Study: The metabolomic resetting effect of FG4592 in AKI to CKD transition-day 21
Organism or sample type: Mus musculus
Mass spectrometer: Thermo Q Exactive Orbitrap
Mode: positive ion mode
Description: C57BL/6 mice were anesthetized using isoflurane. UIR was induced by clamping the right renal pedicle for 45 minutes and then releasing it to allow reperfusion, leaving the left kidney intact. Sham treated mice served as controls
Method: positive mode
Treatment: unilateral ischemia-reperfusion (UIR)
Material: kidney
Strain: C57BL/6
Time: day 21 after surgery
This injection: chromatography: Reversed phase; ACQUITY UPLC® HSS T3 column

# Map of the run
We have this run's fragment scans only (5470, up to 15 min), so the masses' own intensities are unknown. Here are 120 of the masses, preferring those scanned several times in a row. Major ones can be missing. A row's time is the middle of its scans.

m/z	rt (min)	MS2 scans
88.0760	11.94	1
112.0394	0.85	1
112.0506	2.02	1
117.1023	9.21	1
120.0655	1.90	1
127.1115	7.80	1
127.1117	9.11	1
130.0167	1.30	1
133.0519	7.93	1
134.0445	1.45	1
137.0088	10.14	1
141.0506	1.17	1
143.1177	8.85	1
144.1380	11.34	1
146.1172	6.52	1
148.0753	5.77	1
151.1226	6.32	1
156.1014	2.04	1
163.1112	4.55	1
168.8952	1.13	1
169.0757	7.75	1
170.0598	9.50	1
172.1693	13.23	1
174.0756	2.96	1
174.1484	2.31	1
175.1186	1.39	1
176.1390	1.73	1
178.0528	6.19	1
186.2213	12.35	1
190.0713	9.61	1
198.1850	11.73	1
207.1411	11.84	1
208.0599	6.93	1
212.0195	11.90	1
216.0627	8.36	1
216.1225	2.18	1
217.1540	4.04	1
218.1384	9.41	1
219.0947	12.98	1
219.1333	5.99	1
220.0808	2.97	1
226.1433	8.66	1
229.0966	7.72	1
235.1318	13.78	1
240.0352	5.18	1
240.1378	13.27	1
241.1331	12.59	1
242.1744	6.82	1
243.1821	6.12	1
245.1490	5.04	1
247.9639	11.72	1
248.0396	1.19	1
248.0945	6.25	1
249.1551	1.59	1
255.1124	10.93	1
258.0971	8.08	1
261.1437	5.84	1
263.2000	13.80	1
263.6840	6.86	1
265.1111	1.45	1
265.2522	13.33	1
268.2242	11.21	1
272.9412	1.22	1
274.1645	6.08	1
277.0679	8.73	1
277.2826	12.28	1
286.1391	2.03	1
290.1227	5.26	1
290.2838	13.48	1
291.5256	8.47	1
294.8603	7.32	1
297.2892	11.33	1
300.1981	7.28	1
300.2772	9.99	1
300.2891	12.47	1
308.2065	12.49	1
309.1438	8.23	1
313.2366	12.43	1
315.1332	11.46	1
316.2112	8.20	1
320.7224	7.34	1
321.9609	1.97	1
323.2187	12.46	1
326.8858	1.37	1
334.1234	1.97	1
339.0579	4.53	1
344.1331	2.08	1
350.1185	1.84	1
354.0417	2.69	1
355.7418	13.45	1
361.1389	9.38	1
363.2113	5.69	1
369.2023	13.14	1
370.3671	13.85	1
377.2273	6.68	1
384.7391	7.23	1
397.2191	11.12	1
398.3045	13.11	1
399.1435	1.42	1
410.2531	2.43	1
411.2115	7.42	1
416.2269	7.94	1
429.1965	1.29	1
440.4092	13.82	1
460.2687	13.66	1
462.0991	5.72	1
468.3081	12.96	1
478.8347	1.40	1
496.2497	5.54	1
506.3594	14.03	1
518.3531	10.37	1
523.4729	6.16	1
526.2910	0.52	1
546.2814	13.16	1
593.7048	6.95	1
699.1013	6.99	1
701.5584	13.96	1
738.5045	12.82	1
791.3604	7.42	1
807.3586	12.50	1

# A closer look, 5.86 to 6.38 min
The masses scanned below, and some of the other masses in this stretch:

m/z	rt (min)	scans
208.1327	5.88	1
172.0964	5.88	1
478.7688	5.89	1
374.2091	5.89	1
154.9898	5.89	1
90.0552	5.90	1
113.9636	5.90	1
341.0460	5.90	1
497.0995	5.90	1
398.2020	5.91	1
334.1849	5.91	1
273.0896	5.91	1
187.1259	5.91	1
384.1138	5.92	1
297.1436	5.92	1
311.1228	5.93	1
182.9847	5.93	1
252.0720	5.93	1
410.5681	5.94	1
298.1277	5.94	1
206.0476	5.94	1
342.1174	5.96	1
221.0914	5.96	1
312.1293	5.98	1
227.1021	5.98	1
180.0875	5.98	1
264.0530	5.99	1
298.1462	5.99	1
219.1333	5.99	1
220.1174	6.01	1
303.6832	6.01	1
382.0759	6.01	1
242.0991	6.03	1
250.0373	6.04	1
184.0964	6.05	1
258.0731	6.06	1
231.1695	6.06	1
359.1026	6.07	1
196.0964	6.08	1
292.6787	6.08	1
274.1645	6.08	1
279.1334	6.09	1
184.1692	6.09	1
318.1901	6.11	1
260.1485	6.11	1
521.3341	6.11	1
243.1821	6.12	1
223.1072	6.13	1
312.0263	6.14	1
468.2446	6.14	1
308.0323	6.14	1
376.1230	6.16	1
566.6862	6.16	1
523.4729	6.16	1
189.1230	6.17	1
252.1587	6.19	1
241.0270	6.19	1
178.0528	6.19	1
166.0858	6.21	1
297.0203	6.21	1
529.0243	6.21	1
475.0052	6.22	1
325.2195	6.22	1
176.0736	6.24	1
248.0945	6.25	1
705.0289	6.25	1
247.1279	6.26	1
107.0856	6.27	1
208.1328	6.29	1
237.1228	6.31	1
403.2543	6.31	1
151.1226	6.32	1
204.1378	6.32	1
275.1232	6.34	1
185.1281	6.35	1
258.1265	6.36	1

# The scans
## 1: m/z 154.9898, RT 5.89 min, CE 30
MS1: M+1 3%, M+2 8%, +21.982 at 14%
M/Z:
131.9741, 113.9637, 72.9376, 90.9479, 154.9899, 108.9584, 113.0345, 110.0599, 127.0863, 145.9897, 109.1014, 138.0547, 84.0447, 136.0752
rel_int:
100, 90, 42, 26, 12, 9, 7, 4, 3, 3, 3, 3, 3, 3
Likely inorganic or metal-containing ion.

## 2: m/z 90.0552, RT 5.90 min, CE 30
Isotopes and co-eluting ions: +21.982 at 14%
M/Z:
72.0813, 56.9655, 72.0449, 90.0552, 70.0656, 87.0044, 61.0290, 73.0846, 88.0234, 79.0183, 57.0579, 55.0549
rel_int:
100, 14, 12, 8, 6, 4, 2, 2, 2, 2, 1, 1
Composition C3H8NO2+; not identified further. Some main peaks are unassigned, so the spectrum may be mixed.

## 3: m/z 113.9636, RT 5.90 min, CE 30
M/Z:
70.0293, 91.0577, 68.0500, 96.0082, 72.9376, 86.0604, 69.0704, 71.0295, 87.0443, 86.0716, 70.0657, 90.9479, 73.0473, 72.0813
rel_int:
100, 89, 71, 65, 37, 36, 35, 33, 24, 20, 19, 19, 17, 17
Unassigned. The spectrum may be mixed.

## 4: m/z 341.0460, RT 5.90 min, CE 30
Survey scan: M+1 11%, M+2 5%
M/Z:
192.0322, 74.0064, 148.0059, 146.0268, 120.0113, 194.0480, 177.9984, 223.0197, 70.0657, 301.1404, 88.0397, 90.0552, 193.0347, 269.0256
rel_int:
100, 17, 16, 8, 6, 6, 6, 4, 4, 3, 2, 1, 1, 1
C10H17N2O7S2+; most likely C10H16N2O7S2 as [M+H]+. No structure assigned.
Candidates for C10H16N2O7S2 [M+H]+, with the chance of each: 12% CC(O)C(=O)NC(CSSCC(NC=O)C(=O)O)C(=O)O (in silico) | 88% other
Peaks: 194.0480 C6H12NO4S+ | 192.0322 C6H10NO4S+ | 148.0059 C4H6NO3S+ | 146.0268 C5H8NO2S+ | 120.0113 C3H6NO2S+ | 74.0064 C2H4NS+ | 70.0657 C4H8N+

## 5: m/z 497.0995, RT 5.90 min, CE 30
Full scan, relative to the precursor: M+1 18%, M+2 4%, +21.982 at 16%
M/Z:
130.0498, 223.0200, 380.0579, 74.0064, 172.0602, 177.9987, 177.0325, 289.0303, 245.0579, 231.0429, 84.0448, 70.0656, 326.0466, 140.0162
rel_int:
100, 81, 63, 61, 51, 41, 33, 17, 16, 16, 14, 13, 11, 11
Fragments with one fitting formula: 130.0498 C5H8NO3+, 84.0448 C4H6NO+, 70.0656 C4H8N+. Ranked ion formulas (unconfirmed): C16H25N4O10S2+ 0.21.

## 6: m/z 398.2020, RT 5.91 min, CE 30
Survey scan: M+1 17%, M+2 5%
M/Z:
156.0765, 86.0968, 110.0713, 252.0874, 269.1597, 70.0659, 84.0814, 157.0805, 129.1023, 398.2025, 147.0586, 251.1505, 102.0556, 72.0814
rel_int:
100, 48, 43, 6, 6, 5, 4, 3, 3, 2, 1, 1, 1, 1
Tentatively CC(C)CC(NC(=O)C(N)CCC(=O)O)C(=O)NC(Cc1cnc[nH]1)C(=O)O or a related isomer (C17H27N5O6, [M+H]+).
Peaks: 398.2025 C17H28N5O6+ precursor | 252.0874 C12H14NO5+ | 156.0765 C6H10N3O2+ | 110.0713 C5H8N3+ | 86.0968 C5H12N+ | 70.0659 C4H8N+

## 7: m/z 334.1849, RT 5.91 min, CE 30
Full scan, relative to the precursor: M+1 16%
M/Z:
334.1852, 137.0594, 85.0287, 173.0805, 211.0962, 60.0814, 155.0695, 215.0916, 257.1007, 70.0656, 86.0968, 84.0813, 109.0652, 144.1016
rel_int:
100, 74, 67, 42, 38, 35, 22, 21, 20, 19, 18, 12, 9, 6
Likely the lipid CAR 8:1;O3 (C15H27NO7, [M+H]+).
Peaks: 334.1852 C15H28NO7+ precursor | 215.0916 C10H15O5+ | 173.0805 C8H13O4+ | 155.0695 C8H11O3+ | 144.1016 C7H14NO2+ | 137.0594 C8H9O2+ | 109.0652 C7H9O+ | 86.0968 C5H12N+ | 85.0287 C4H5O2+ | 84.0813 C5H10N+ | 70.0656 C4H8N+ | 60.0814 C3H10N+

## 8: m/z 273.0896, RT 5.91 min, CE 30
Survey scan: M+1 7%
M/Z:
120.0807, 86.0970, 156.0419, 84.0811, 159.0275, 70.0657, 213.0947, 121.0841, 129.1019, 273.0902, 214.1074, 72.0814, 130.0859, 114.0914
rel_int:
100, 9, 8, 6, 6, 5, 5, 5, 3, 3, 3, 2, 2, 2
Ranked ion formulas (unconfirmed): C11H17N2O4S+ 0.75. Top candidate: [M+H]+ of C11H16N2O4S. Assuming C11H17N2O4S+: peaks explained: 120.0807 C8H10N+, 86.0970 C5H12N+, 84.0811 C5H10N+, 70.0657 C4H8N+.

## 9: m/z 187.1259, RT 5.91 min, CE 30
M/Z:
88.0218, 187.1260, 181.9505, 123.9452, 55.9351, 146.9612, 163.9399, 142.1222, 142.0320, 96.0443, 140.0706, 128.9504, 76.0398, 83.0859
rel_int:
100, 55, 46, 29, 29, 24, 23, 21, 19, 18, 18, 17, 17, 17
Best ion formula, uncertain: C9H19N2S+. The call may need more than this one scan. Some main peaks are unassigned, so the spectrum may be mixed. The spectrum may be mixed.

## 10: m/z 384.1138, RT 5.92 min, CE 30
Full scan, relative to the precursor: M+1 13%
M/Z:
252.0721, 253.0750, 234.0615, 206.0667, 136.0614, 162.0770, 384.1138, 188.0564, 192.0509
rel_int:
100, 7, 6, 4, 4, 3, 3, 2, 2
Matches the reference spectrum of S-N6-succinyladenosine. Formula C14H17N5O8, ion [M+H]+, structure O=C(O)CC(Nc1ncnc2c1ncn2C1OC(CO)C(O)C1O)C(=O)O.

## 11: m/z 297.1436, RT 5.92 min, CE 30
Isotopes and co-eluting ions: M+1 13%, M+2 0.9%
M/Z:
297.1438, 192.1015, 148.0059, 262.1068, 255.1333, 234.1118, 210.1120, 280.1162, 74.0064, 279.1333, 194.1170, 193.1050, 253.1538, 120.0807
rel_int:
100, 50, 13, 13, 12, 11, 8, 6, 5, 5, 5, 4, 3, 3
Composition C14H21N2O5+; not identified further. Another ion of the same compound would help confirm this.
Peaks: 297.1438 C14H21N2O5+ precursor | 279.1333 C14H19N2O4+ loss of H2O | 262.1068 C14H16NO4+ loss of H2O + NH3 | 255.1333 C12H19N2O4+ loss of C2H2O | 234.1118 C13H16NO3+ loss of CH5NO2 | 210.1120 C11H16NO3+ loss of C3H5NO2 | 194.1170 C11H16NO2+ | 192.1015 C11H14NO2+ | 120.0807 C8H10N+

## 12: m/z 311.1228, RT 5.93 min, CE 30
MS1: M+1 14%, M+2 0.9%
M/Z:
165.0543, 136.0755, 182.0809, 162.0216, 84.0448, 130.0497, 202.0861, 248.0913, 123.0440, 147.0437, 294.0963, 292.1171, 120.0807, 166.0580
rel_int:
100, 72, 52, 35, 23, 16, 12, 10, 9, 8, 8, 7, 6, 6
Formula C14H18N2O6, ion [M+H]+. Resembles Glutamyltyrosine (NC(CCC(O)=NC(Cc1ccc(O)cc1)C(=O)O)C(=O)O) but not peak for peak; possibly an isomer.
Peaks: 248.0913 C13H14NO4+ loss of CH5NO2 | 202.0861 C12H12NO2+ | 182.0809 C9H12NO3+ | 165.0543 C9H9O3+ | 147.0437 C9H7O2+ | 136.0755 C8H10NO+ | 130.0497 C5H8NO3+ | 123.0440 C7H7O2+ | 84.0448 C4H6NO+

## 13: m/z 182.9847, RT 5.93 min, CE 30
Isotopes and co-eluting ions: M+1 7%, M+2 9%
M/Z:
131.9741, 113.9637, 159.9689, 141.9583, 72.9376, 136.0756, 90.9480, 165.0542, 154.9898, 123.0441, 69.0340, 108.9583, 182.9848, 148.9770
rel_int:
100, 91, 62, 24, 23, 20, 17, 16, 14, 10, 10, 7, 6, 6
Likely inorganic or metal-containing ion.

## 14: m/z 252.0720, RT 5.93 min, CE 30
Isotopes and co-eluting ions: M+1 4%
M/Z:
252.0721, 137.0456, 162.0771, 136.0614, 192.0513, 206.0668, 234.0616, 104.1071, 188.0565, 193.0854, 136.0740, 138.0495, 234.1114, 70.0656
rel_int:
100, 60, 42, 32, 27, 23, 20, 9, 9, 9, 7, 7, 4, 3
Composition C9H10N5O4+; not identified further.
Peaks: 252.0721 C9H10N5O4+ precursor | 234.0616 C9H8N5O3+ loss of H2O | 206.0668 C8H8N5O2+ loss of CH2O2 | 192.0513 C7H6N5O2+ loss of C2H4O2 | 188.0565 C8H6N5O+ loss of CH2O2 + H2O | 162.0771 C7H8N5+ loss of C2H2O4 | 137.0456 C5H5N4O+ | 136.0740 C6H8N4+•

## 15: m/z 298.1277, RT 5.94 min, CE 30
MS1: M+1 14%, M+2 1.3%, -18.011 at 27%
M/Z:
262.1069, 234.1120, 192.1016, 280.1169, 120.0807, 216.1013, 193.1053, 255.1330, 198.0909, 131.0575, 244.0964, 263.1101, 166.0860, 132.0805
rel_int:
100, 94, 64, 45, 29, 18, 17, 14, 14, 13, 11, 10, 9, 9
C14H20NO6+; most likely C14H19NO6 as [M+H]+. No structure assigned.
Candidates for C14H19NO6 [M+H]+, with the chance of each: 22% O=C(O)C(Cc1ccccc1)NCC(=O)C(O)C(O)CO | 18% O=C(O)C(Cc1ccccc1)NCC1(O)OCC(O)C1O | 3% O=CC(NC(Cc1ccccc1)C(=O)O)C(O)C(O)CO (in silico) | 57% other
Peaks: 262.1069 C14H16NO4+ loss of 2 H2O | 244.0964 C14H14NO3+ loss of 3 H2O | 234.1120 C13H16NO3+ loss of CH2O2 + H2O | 216.1013 C13H14NO2+ | 198.0909 C13H12NO+ | 192.1016 C11H14NO2+ | 166.0860 C9H12NO2+ | 132.0805 C9H10N+ | 120.0807 C8H10N+

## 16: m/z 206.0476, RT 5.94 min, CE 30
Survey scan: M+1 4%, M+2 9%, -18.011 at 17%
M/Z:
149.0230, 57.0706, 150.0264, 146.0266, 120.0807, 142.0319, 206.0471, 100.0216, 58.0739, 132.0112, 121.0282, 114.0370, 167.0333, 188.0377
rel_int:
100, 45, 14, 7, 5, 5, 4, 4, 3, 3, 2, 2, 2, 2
Best ion formula, uncertain: C7H12NO4S+. The call may need more than this one scan. Some main peaks are unassigned, so the spectrum may be mixed.

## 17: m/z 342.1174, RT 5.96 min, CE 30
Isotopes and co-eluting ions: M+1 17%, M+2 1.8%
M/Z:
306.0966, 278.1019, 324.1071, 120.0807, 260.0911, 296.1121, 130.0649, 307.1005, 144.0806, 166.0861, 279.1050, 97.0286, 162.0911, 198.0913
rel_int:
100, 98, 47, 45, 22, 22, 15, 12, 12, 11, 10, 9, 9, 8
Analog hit: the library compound | O=CC(NC(Cc1ccccc1)C(=O)O)C(O)C(O)C(O)CO | [M+H]+ | delta +13.9793 | +O -H2. Likely C15H19NO8, observed as [M+H]+. The link is tentative.
Peaks: 324.1071 C15H18NO7+ loss of H2O | 306.0966 C15H16NO6+ loss of 2 H2O | 296.1121 C14H18NO6+ loss of CH2O2 | 278.1019 C14H16NO5+ loss of CH2O2 + H2O | 260.0911 C14H14NO4+ | 198.0913 C13H12NO+ | 166.0861 C9H12NO2+ | 162.0911 C10H12NO+ | 144.0806 C10H10N+ | 130.0649 C9H8N+ | 120.0807 C8H10N+ | 97.0286 C5H5O2+

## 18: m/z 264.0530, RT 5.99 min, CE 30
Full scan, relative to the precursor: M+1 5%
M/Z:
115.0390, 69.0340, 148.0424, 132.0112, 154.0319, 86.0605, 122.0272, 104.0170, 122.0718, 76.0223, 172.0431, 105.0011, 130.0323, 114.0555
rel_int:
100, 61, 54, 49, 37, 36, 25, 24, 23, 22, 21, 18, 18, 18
Best ion formula, uncertain: C9H14NO6S+.
Peaks: 172.0431 C7H10NO2S+ loss of C2H4O4 | 154.0319 C7H8NOS+ | 148.0424 C5H10NO2S+ | 132.0112 C4H6NO2S+ | 130.0323 C5H8NOS+ | 122.0718 C8H10O+• | 122.0272 C3H8NO2S+ | 115.0390 C5H7O3+ | 114.0555 C5H8NO2+ | 105.0011 C3H5O2S+ | 104.0170 C3H6NOS+ | 86.0605 C4H8NO+ | 76.0223 C2H6NS+ | 69.0340 C4H5O+

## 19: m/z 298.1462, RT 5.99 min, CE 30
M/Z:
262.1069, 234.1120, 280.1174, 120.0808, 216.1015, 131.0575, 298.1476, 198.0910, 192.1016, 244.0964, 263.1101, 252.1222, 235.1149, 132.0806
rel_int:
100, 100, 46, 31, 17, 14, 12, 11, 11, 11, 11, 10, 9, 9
Fragments with one fitting formula: 132.0806 C9H10N+, 120.0808 C8H10N+. The spectrum may be mixed.

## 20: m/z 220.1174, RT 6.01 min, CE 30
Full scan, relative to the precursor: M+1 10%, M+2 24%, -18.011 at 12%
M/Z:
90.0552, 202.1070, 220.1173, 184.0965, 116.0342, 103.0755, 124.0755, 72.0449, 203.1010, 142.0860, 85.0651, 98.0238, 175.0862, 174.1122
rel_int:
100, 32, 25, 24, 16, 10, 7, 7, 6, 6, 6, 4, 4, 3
C9H17NO5, seen as [M+H]+. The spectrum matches pantothenic acid, CC(C)(CO)C(O)C(=O)NCCC(=O)O (MSI level 2).
Peaks: 220.1173 C9H18NO5+ precursor | 202.1070 C9H16NO4+ loss of H2O | 184.0965 C9H14NO3+ loss of 2 H2O | 174.1122 C8H16NO3+ loss of CH2O2 | 142.0860 C7H12NO2+ loss of C2H6O3 | 124.0755 C7H10NO+ | 116.0342 C4H6NO3+ from *C(=O)NCCC(=O)O | 103.0755 C5H11O2+ from *C(O)C(C)(C)CO | 98.0238 C4H4NO2+ | 90.0552 C3H8NO2+ | 85.0651 C5H9O+ | 72.0449 C3H6NO+

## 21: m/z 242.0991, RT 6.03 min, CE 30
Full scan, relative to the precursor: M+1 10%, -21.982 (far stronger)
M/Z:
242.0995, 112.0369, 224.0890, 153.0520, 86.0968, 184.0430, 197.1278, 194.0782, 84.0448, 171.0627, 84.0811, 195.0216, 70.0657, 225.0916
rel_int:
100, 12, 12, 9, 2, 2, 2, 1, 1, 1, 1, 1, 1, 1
Comes out with scan 20, and together they fit one molecule, C9H17NO5, as [M+H]+ there and [M+Na]+ here. [M+Na]+ of pantothenic acid (C9H17NO5); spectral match. CC(C)(CO)C(O)C(=O)NCCC(=O)O.
Peaks: 242.0995 C9H17NNaO5+ precursor | 224.0890 C9H15NNaO4+ loss of H2O | 194.0782 C8H13NNaO3+ loss of CH4O2 | 171.0627 C6H12NaO4+ loss of C3H5NO | 153.0520 C6H10NaO3+ loss of C3H7NO2 | 112.0369 C3H7NNaO2+

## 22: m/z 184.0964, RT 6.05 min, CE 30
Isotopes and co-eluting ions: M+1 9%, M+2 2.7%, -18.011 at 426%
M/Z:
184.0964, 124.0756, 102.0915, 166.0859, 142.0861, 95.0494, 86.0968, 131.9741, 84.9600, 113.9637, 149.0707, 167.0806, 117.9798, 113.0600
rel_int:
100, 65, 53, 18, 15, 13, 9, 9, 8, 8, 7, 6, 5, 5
Appears at about the same time as scan 20, and together they fit one molecule, C9H17NO5, as [M+H]+ there and [M+H-2H2O]+ here. The ion is then C9H14NO3+.
Peaks: 184.0964 C9H14NO3+ precursor | 166.0859 C9H12NO2+ loss of H2O | 142.0861 C7H12NO2+ loss of C2H2O | 124.0756 C7H10NO+ loss of C2H4O2 | 113.0600 C6H9O2+ loss of C3H5NO | 102.0915 C5H12NO+ loss of C4H2O2 | 95.0494 C6H7O+ loss of C3H7NO2 | 86.0968 C5H12N+ loss of C4H2O3

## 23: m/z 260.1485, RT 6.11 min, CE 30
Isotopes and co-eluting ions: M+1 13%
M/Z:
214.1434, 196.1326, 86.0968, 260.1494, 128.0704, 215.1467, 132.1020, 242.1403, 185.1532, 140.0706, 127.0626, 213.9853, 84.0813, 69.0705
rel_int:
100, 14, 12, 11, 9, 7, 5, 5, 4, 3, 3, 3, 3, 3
C12H22NO5+; most likely C12H21NO5 as [M+H]+. No structure assigned.
Peaks: 260.1494 C12H22NO5+ precursor | 214.1434 C11H20NO3+ loss of CH2O2 | 196.1326 C11H18NO2+ loss of CH2O2 + H2O | 185.1532 C11H21O2+ loss of CHNO3 | 132.1020 C6H14NO2+ | 128.0704 C6H10NO2+ | 86.0968 C5H12N+

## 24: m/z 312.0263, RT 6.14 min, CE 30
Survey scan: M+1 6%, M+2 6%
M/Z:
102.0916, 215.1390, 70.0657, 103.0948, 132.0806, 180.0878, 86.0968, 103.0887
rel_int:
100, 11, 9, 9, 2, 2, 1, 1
Fragments with one fitting formula: 102.0916 C5H12NO+, 70.0657 C4H8N+.

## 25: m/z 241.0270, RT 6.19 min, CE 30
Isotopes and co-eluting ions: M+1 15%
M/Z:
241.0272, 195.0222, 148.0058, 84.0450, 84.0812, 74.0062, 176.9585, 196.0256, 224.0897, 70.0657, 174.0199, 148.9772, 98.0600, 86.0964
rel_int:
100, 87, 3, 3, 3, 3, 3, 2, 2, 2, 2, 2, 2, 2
Losses from the precursor: CH2O2 to 195.0222. Ranked ion formulas (unconfirmed): C9H9N2O4S+ 0.87. Top candidate: [M+H]+ of C9H8N2O4S.

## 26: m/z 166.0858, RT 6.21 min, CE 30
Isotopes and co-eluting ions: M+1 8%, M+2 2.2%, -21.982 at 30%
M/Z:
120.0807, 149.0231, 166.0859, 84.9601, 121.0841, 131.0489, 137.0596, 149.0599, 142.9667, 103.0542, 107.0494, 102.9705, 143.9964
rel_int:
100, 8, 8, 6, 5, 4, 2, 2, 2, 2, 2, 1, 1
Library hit: Phenylalanine; C9H11NO2; [M+H]+; NC(Cc1ccccc1)C(=O)O.
Peaks: 166.0859 C9H12NO2+ precursor | 149.0599 C9H9O2+ loss of NH3 | 131.0489 C9H7O+ loss of H2O + NH3 | 120.0807 C8H10N+ loss of CH2O2 | 107.0494 C7H7O+ loss of C2H5NO | 103.0542 C8H7+ loss of CH5NO2

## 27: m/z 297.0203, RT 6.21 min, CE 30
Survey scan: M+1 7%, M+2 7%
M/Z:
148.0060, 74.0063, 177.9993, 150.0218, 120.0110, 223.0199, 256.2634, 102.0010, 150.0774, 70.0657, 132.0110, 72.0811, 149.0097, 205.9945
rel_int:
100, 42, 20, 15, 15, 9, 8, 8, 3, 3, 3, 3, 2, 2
[M+H]+ of C8H12N2O6S2; best candidate, uncertain: O=CNC(CSSCC(NC=O)C(=O)O)C(=O)O.
Candidates for C8H12N2O6S2 [M+H]+, with the chance of each: 50% O=CNC(CSSCC(NC=O)C(=O)O)C(=O)O | 50% other
Peaks: 223.0199 C6H11N2O3S2+ loss of C2H2O3 | 177.9993 C5H8NO2S2+ | 150.0218 C4H8NO3S+ | 148.0060 C4H6NO3S+ | 120.0110 C3H6NO2S+ | 102.0010 C3H4NOS+ | 74.0063 C2H4NS+

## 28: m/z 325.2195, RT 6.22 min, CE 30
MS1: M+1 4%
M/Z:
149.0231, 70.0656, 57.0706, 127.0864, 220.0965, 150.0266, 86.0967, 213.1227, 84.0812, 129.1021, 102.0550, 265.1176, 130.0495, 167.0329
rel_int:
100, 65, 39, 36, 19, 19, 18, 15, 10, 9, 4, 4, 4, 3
Composition C18H30NO4+; not identified further. What was isolated is the M+1 isotope of that ion.

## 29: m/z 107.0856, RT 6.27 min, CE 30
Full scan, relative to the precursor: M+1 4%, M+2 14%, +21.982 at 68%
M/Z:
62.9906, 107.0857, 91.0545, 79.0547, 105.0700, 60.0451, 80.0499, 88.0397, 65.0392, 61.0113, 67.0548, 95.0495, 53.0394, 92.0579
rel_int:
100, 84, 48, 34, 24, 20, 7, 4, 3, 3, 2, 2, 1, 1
Composition C8H11+; not identified further.

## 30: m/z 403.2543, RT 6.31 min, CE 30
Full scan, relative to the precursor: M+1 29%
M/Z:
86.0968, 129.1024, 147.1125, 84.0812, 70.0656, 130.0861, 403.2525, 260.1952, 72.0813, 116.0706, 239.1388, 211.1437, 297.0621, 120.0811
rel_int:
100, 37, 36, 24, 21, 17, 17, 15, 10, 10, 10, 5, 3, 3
C18H35N4O6+; most likely C18H34N4O6 as [M+H]+. No structure assigned.
Peaks: 403.2525 C18H35N4O6+ precursor | 239.1388 C12H19N2O3+ | 211.1437 C11H19N2O2+ | 147.1125 C6H15N2O2+ | 130.0861 C6H12NO2+ | 129.1024 C6H13N2O+ | 116.0706 C5H10NO2+ | 86.0968 C5H12N+ | 84.0812 C5H10N+ | 72.0813 C4H10N+ | 70.0656 C4H8N+

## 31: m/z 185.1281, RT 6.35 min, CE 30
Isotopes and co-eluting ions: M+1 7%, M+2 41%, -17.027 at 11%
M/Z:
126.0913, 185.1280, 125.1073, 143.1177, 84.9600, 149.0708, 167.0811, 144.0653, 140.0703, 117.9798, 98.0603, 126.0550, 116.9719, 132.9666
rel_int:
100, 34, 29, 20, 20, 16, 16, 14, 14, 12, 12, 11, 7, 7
C9H17N2O2+; most likely C9H16N2O2 as [M+H]+. No structure assigned.
Candidates for C9H16N2O2 [M+H]+, with the chance of each: 44% N-[3-(2-oxopyrrolidin-1-yl)propyl]acetamide, CC(=O)NCCCN1CCCC1=O | 56% other
Peaks: 185.1280 C9H17N2O2+ precursor | 143.1177 C7H15N2O+ loss of C2H2O | 140.0703 C7H10NO2+ loss of C2H7N | 126.0913 C7H12NO+ loss of C2H5NO | 126.0550 C6H8NO2+ loss of C3H9N | 125.1073 C7H13N2+ loss of C2H4O2 | 98.0603 C5H8NO+ loss of C4H9NO

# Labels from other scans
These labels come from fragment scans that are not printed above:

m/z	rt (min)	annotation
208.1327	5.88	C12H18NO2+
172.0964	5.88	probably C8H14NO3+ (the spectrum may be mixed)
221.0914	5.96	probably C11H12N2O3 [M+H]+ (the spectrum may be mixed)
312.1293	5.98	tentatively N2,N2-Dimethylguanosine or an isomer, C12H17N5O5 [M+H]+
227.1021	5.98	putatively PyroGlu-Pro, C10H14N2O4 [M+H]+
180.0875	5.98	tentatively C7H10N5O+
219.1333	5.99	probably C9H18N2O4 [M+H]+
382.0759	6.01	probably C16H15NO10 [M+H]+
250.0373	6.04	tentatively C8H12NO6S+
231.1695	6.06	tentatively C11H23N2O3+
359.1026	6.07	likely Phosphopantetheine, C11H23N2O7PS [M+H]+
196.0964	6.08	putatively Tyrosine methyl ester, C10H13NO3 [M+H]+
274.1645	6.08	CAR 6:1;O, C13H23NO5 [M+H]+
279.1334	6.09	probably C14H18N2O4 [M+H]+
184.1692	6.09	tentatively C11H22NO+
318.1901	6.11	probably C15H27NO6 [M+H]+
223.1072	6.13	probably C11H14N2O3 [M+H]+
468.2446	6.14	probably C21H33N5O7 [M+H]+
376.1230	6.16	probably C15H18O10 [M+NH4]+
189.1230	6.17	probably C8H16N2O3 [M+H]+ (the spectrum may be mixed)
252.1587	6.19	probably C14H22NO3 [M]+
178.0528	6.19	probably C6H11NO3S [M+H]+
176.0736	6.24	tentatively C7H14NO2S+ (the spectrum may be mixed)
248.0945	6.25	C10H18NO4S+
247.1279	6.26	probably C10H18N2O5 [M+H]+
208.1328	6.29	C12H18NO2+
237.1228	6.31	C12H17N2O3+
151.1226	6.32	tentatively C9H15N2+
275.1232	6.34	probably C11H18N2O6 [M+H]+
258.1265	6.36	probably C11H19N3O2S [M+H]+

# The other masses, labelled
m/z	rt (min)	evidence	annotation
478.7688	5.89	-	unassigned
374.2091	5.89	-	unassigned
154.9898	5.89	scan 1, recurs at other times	probably an inorganic or metal-containing ion (perhaps background, or a peak's tail)
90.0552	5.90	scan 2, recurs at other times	probably C3H8NO2+ (the spectrum may be mixed) (perhaps background, or a peak's tail)
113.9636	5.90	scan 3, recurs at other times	unassigned (perhaps background, or a peak's tail)
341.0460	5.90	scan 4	probably C10H16N2O7S2 [M+H]+
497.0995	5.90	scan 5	unassigned
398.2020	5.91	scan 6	tentatively CC(C)CC(NC(=O)C(N)CCC(=O)O)C(=O)NC(Cc1cnc[nH]1)C(=O)O or an isomer, C17H27N5O6 [M+H]+
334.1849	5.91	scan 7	likely CAR 8:1;O3, C15H27NO7 [M+H]+
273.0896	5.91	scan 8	unassigned
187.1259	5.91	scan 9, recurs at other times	tentatively C9H19N2S+ (the spectrum may be mixed) (perhaps background, or a peak's tail)
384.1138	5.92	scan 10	putatively S-N6-succinyladenosine, C14H17N5O8 [M+H]+
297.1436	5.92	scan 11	probably C14H21N2O5+
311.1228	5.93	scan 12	tentatively Glutamyltyrosine or an isomer, C14H18N2O6 [M+H]+
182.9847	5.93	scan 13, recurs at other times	probably an inorganic or metal-containing ion (perhaps background, or a peak's tail)
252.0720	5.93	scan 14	C9H10N5O4+
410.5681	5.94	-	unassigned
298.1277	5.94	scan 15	probably C14H19NO6 [M+H]+
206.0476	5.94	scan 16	tentatively C7H12NO4S+ (the spectrum may be mixed)
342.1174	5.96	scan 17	probably C15H19NO8 [M+H]+
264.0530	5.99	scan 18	tentatively C9H14NO6S+
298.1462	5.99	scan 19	unassigned
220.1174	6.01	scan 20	putatively pantothenic acid, C9H17NO5 [M+H]+
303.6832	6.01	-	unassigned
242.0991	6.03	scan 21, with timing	probably [M+Na]+ of the molecule that gives 220.1174 (putatively pantothenic acid)
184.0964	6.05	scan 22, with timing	probably [M+H-2H2O]+ of the molecule that gives 220.1174 (putatively pantothenic acid)
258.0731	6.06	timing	probably [M+K]+ of the molecule that gives 220.1174 (putatively pantothenic acid)
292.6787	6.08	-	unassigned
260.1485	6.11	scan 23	probably C12H21NO5 [M+H]+
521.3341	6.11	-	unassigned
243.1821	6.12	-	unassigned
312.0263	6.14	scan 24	unassigned
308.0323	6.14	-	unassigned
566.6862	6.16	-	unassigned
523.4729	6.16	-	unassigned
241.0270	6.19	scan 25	unassigned
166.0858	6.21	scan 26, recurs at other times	putatively Phenylalanine, C9H11NO2 [M+H]+ (perhaps background, or a peak's tail)
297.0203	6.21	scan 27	tentatively O=CNC(CSSCC(NC=O)C(=O)O)C(=O)O, C8H12N2O6S2 [M+H]+
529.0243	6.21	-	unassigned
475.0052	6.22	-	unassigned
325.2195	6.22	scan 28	perhaps an isotope peak of C18H30NO4+
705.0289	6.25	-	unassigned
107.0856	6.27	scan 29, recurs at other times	probably C8H11+ (perhaps background, or a peak's tail)
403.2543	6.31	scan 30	probably C18H34N4O6 [M+H]+
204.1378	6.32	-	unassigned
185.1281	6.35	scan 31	probably C9H16N2O2 [M+H]+

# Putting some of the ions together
- At 6.01 min, 4 masses probably come from one molecule, putatively pantothenic acid (C9H17NO5): 220.1174 [M+H]+, 242.0991 [M+Na]+, 258.0731 [M+K]+ and 184.0964 [M+H-2H2O]+.